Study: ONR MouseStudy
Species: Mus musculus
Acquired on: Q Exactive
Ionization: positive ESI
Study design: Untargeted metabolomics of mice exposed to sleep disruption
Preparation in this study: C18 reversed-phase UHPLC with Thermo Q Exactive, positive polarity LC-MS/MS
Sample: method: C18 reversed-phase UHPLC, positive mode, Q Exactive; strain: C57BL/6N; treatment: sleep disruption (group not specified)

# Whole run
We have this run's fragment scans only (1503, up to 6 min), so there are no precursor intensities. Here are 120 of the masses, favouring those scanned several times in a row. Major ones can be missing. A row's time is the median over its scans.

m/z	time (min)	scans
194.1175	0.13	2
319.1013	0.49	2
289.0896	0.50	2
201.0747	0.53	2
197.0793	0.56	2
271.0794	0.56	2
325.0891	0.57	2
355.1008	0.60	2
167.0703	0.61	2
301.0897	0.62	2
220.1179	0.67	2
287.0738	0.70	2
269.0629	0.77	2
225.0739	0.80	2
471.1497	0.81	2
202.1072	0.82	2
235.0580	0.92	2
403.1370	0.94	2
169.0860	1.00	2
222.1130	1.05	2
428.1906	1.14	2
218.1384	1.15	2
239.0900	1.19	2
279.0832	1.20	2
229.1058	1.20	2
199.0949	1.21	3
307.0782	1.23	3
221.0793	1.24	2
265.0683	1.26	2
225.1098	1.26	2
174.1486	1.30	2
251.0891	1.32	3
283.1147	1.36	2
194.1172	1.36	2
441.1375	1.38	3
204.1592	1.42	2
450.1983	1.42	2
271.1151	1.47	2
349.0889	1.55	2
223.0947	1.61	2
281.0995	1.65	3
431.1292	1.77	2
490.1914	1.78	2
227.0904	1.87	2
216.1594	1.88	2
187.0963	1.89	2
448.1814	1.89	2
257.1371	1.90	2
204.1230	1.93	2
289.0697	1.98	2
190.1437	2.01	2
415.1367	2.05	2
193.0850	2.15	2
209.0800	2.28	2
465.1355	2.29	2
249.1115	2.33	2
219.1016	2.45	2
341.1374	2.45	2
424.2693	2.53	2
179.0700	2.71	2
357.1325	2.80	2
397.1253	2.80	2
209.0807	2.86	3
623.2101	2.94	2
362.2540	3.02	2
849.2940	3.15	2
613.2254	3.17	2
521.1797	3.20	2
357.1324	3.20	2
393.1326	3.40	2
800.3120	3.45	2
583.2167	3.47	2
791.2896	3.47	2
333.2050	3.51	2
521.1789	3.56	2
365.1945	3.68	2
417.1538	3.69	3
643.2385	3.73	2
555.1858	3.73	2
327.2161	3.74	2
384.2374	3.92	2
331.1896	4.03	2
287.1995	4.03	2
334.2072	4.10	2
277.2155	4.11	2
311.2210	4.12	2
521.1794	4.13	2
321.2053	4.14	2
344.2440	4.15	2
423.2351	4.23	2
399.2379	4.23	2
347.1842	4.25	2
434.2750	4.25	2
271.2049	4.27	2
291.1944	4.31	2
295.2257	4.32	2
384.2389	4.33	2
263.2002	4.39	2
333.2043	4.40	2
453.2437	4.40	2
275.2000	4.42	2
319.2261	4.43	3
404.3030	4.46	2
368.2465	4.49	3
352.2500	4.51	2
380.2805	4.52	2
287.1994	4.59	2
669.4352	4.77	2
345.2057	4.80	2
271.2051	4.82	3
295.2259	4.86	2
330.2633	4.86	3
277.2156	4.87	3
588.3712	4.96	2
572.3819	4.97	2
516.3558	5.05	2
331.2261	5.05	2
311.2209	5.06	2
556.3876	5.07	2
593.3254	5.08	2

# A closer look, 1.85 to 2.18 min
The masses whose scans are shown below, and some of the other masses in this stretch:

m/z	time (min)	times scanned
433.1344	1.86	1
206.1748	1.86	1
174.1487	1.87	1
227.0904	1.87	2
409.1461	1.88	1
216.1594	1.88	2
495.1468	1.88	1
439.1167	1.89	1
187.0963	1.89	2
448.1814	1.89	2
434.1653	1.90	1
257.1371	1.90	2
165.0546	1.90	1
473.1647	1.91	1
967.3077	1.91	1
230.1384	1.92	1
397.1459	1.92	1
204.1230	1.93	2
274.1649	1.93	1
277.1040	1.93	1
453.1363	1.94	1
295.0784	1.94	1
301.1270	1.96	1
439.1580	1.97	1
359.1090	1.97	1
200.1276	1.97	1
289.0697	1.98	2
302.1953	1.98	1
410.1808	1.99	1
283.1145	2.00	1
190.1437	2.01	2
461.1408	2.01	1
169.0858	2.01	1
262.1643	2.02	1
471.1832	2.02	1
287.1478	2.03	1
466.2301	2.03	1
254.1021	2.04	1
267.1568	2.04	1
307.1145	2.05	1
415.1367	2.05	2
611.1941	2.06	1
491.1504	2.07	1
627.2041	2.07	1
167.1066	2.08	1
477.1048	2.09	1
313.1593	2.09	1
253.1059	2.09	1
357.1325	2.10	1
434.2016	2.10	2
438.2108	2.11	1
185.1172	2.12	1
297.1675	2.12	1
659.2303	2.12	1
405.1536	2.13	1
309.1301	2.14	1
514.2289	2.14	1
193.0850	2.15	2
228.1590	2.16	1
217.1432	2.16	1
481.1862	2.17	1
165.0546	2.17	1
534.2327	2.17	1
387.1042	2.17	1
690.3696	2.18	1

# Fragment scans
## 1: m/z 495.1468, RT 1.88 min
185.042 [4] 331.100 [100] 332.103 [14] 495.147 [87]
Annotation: [M+Na]+ of C21H28O12; a weak lead is CC1OC(OCC2OC(OC(=O)C=Cc3ccc(O)cc3)C(O)C(O)C2O)C(O)C(O)C1O or something close to it.
Possible structures for C21H28O12 [M+Na]+ (probability):
  CC1OC(OCC2OC(OC(=O)C=Cc3ccc(O)cc3)C(O)C(O)C2O)C(O)C(O)C1O, p=0.31
  something else, p=0.69

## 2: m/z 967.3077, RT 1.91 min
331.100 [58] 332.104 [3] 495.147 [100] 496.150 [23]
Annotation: Elutes with scan 1, and together they fit one molecule, C21H28O12, as [M+Na]+ there and [2M+Na]+ here. Going by this scan only: Tentative composition C35H60NaO29+. Another ion of the same compound would help confirm this.

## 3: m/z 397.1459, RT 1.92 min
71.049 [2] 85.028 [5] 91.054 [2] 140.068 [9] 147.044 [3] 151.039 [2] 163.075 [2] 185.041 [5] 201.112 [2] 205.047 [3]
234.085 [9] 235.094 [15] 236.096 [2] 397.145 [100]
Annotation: Precursor loses C6H10O5 to 235.094. Tentative composition C17H26NaO9+.
Possible structures for C17H26O9 [M+Na]+ (probability):
  Dihydrosyringin, COc1cc(CCCO)cc(OC)c1OC1OC(CO)C(O)C(O)C1O, p=0.10
  something else, p=0.90

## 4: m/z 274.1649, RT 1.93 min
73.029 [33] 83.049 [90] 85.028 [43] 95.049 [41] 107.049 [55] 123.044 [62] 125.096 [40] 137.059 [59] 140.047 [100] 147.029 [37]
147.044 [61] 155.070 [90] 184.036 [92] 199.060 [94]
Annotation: Tentative composition C13H24NO5+.

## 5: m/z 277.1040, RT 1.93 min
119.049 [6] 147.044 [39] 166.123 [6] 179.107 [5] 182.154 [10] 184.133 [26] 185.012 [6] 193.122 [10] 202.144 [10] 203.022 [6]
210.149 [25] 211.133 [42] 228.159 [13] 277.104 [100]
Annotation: Tentative composition C13H18NaO5+. The call may need more than this one scan.

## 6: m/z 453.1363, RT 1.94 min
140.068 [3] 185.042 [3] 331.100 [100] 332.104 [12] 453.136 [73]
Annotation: Tentative composition C19H26NaO11+.

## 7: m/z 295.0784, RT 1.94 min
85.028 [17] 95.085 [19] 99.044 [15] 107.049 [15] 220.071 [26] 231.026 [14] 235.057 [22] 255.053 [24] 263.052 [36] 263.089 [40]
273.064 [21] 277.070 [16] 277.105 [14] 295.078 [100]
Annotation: Precursor loses CH4O to 263.052, C2H4O2 to 235.057. C12H16NaO7+; most likely C12H16O7 as [M+Na]+. No structure assigned.

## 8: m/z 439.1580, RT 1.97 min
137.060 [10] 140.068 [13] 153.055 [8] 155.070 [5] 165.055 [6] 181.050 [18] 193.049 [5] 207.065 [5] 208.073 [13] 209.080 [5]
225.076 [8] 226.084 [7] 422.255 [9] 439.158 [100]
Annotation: C21H27O10+; most likely C21H26O10 as [M+H]+. No structure assigned.

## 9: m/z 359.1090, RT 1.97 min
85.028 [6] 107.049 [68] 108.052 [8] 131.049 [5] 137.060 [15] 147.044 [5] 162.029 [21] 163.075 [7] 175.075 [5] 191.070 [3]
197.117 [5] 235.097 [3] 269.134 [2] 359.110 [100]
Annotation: By mass alone: 85.028 C4H5O2+. Ranked ion formulas (unconfirmed): C15H23N2O4S2+, score 0.13.

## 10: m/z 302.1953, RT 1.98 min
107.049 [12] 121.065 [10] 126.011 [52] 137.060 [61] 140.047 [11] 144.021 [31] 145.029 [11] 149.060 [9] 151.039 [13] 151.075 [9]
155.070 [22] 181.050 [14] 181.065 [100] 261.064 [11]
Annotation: Tentative composition C15H28NO5+. This scan alone may not settle the call.

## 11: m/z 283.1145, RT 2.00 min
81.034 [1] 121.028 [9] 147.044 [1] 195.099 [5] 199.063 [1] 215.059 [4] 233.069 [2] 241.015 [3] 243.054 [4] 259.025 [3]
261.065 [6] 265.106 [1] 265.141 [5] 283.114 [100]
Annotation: Precursor loses H2O to 265.106. Tentative composition C12H20NaO6+. This scan alone may not settle the call.

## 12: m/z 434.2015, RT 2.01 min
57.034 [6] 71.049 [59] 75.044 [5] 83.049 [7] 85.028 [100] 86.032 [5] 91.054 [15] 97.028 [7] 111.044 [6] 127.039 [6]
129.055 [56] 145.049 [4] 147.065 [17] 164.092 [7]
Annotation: C19H32NO10+; most likely C19H28O10 as [M+NH4]+. No structure assigned. Class: Organooxygen compounds.
Possible structures for C19H28O10 [M+NH4]+ (probability):
  hydrangeifolin I, CC1OC(OCC2OC(OCc3ccccc3)C(O)C(O)C2O)C(O)C(O)C1O, p=0.15
  CC1OC(OC2C(OCc3ccccc3)OC(CO)C(O)C2O)C(O)C(O)C1O, p=0.12
  something else, p=0.73

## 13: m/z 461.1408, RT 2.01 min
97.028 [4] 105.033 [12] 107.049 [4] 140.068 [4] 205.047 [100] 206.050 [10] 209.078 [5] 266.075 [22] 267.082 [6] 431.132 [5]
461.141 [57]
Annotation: Appears at about the same time as scan 8, and together they fit one molecule, C21H26O10, as [M+H]+ there and [M+Na]+ here. The ion is then C21H26NaO10+.
Possible structures for C21H26O10 [M+Na]+ (probability):
  COc1cc(C(=O)C(CO)Oc2c(OC)cc(C(O)C(O)CO)cc2OC)ccc1O (in silico), p=0.23
  something else, p=0.77

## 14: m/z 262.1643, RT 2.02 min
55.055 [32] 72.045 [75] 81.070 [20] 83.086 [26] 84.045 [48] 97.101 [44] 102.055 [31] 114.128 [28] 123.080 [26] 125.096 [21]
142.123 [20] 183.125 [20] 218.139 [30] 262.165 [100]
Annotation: Tentative composition C12H24NO5+.

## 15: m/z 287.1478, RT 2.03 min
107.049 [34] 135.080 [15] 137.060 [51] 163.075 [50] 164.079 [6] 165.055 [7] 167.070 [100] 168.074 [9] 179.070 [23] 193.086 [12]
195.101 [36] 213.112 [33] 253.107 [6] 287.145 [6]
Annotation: [M+H]+ of C14H22O6; best candidate, uncertain: COc1cc(CCCO)cc(OC)c1OC(CO)CO.
Possible structures for C14H22O6 [M+H]+ (probability):
  COc1cc(CCCO)cc(OC)c1OC(CO)CO, p=0.64
  something else, p=0.36

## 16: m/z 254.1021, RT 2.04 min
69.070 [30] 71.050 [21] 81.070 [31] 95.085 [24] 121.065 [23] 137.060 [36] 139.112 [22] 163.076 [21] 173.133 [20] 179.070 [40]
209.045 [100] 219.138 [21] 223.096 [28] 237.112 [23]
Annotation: Precursor loses C2H7N to 209.045, C2H5NO2 to 179.070. Assigned ions: 209.045 C10H9O5+, 179.070 C10H11O3+. Tentative composition C12H16NO5+.

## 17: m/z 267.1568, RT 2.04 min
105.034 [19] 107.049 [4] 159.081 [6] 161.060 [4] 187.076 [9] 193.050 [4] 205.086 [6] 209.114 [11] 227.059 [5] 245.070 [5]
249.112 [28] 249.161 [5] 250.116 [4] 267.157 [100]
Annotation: No confident match or formula.

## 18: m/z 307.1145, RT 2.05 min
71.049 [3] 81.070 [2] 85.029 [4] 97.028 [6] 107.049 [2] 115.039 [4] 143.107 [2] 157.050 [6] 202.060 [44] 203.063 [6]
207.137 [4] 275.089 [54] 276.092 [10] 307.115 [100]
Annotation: Precursor loses CH4O to 275.089. C14H20NaO6+; most likely C14H20O6 as [M+Na]+. No structure assigned.

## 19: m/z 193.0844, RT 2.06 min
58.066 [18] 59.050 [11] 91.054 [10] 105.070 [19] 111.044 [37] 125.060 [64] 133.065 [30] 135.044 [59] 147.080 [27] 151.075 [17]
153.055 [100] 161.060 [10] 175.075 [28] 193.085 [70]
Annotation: Precursor loses H2O to 175.075, C2H2O to 151.075, CH2O2 to 147.080, C2H4O2 to 133.065. Tentative composition C11H13O3+. This scan alone may not settle the call.

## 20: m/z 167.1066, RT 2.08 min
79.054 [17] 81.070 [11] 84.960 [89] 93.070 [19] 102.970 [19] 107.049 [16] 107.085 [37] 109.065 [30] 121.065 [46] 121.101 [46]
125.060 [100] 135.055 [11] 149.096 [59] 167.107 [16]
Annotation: Precursor loses H2O to 149.096, C3H6 to 125.060, CH2O2 to 121.101, C2H6O to 121.065. C10H15O2+; most likely C10H14O2 as [M+H]+. No structure assigned.

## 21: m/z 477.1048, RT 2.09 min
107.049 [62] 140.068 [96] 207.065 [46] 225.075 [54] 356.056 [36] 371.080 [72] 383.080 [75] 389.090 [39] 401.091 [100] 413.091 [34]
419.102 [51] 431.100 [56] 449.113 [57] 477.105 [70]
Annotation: Precursor loses CO to 449.113, CH2O2 to 431.100, CH2O2 + H2O to 413.091.

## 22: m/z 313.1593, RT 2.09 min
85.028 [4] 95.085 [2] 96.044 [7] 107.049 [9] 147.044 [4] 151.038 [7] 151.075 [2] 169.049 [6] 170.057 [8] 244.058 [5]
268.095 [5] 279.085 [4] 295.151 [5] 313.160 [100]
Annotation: Precursor loses H2O to 295.151. By mass alone: 95.085 C7H11+, 85.028 C4H5O2+.

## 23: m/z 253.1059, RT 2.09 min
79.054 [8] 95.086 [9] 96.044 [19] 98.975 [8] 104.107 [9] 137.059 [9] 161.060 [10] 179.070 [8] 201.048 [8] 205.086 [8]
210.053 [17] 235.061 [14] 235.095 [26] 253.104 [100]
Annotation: Precursor loses H2O to 235.095. Tentative composition C11H18NaO5+. Another ion of the same compound would help confirm this.

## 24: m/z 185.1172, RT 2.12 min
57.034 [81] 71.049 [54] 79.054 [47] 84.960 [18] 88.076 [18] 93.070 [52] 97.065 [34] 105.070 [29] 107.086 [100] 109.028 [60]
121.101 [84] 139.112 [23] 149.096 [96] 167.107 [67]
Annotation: C10H17O3+; most likely C10H16O3 as [M+H]+. No structure assigned.

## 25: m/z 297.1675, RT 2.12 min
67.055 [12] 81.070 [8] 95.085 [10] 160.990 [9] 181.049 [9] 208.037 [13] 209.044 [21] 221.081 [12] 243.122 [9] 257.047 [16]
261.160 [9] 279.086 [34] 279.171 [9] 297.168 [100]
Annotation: Tentative composition C16H25O5+. The call may need more than this one scan.

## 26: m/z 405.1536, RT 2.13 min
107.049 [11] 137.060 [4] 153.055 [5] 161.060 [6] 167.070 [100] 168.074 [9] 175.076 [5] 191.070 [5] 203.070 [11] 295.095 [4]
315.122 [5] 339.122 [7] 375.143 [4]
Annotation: Ion formula C21H25O8+; adduct and structure open.

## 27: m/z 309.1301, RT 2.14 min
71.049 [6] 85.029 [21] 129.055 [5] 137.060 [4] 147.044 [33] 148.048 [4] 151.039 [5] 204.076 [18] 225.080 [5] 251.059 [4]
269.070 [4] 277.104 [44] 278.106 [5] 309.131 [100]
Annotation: Precursor loses CH4O to 277.104. Peaks explained: 277.104 C13H18NaO5+, 147.044 C9H7O2+. Tentative composition C14H22NaO6+.

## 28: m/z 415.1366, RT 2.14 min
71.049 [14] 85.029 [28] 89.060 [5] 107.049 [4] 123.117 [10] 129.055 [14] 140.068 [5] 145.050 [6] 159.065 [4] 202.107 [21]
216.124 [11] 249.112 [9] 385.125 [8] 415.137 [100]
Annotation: Precursor loses CH2O to 385.125. Tentative composition C20H24NaO8+. This scan alone may not settle the call.

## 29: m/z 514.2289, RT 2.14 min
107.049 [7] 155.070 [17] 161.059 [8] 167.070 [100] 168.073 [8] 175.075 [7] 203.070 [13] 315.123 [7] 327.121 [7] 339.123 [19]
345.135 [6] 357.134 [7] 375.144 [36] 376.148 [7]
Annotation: Assigned ions: 203.070 C12H11O3+, 167.070 C9H11O3+, 155.070 C8H11O3+. C24H36NO11+; most likely C24H32O11 as [M+NH4]+. No structure assigned.

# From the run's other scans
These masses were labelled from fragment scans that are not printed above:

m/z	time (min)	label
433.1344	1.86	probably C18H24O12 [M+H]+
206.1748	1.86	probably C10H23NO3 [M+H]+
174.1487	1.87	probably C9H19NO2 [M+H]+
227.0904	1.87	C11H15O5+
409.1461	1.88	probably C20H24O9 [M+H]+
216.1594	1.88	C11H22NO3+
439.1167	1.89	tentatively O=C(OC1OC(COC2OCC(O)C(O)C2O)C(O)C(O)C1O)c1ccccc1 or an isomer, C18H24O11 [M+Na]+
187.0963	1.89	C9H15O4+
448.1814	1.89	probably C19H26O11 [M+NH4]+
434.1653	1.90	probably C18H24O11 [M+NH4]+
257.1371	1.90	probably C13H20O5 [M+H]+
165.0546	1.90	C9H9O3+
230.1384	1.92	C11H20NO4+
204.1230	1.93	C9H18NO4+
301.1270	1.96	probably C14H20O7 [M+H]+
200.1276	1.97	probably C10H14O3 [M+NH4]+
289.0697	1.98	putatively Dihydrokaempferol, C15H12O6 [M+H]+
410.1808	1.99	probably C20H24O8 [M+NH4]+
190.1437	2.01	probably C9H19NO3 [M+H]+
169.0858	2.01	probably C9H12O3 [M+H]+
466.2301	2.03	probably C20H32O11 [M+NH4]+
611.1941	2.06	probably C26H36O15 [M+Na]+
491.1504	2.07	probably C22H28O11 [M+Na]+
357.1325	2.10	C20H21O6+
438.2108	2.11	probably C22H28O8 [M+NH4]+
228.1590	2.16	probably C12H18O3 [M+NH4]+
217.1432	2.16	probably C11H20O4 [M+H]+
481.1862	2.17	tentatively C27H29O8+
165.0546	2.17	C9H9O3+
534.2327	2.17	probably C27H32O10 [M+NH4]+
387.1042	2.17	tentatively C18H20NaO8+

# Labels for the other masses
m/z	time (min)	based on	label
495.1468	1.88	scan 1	tentatively CC1OC(OCC2OC(OC(=O)C=Cc3ccc(O)cc3)C(O)C(O)C2O)C(O)C(O)C1O or an isomer, C21H28O12 [M+Na]+
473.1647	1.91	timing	probably [M+H]+ of the molecule that gives 495.1468 (C21H28O12)
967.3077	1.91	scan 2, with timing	tentatively C35H60NaO29+, though it may just be [2M+Na]+ of the molecule that gives 495.1468 (C21H28O12)
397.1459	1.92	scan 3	tentatively C17H26NaO9+
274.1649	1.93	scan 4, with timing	probably [M+NH4]+ of the molecule that gives 257.1371 (C13H20O5)
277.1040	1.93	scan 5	tentatively C13H18NaO5+
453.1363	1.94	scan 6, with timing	probably [M+Na]+ of the molecule that gives 448.1814 (C19H26O11)
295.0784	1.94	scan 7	probably C12H16O7 [M+Na]+
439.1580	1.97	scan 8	probably C21H26O10 [M+H]+
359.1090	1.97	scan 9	unknown
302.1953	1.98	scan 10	tentatively C15H28NO5+
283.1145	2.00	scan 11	tentatively C12H20NaO6+
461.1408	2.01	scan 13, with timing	probably [M+Na]+ of the molecule that gives 439.1580 (C21H26O10)
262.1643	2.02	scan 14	tentatively C12H24NO5+
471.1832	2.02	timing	probably [M+Na]+ of the molecule that gives 466.2301 (C20H32O11)
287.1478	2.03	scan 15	tentatively COc1cc(CCCO)cc(OC)c1OC(CO)CO, C14H22O6 [M+H]+
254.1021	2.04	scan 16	tentatively C12H16NO5+
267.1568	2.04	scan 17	unknown
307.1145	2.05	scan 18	probably C14H20O6 [M+Na]+
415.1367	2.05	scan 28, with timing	probably [M+Na]+ of the molecule that gives 410.1808 (C20H24O8)
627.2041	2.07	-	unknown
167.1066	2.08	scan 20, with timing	probably [M+H-H2O]+ of the molecule that gives 185.1172 (C10H16O3)
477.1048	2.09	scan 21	unknown
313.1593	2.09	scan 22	unknown
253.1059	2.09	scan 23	tentatively C11H18NaO5+
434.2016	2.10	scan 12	probably C19H28O10 [M+NH4]+
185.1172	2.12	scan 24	probably C10H16O3 [M+H]+
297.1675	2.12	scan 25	tentatively C16H25O5+
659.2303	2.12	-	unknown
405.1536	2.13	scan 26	C21H25O8+
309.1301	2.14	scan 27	tentatively C14H22NaO6+
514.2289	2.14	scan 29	probably C24H32O11 [M+NH4]+
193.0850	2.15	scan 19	tentatively C11H13O3+
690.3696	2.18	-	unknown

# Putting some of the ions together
- At 1.88 min, 2 masses probably come from one molecule, tentatively CC1OC(OCC2OC(OC(=O)C=Cc3ccc(O)cc3)C(O)C(O)C2O)C(O)C(O)C1O or an isomer (C21H28O12): 495.1468 [M+Na]+ and 473.1647 [M+H]+.
- At 1.89 min, 2 masses probably come from one molecule, C19H26O11: 448.1814 [M+NH4]+ and 453.1363 [M+Na]+.
- At 1.90 min, 2 masses probably come from one molecule, C13H20O5: 257.1371 [M+H]+ and 274.1649 [M+NH4]+.
- At 1.97 min, 2 masses probably come from one molecule, C21H26O10: 439.1580 [M+H]+ and 461.1408 [M+Na]+.
- At 1.99 min, 2 masses probably come from one molecule, C20H24O8: 410.1808 [M+NH4]+ and 415.1367 [M+Na]+.
- At 2.03 min, 2 masses probably come from one molecule, C20H32O11: 466.2301 [M+NH4]+ and 471.1832 [M+Na]+.
- At 2.12 min, 2 masses probably come from one molecule, C10H16O3: 185.1172 [M+H]+ and 167.1066 [M+H-H2O]+.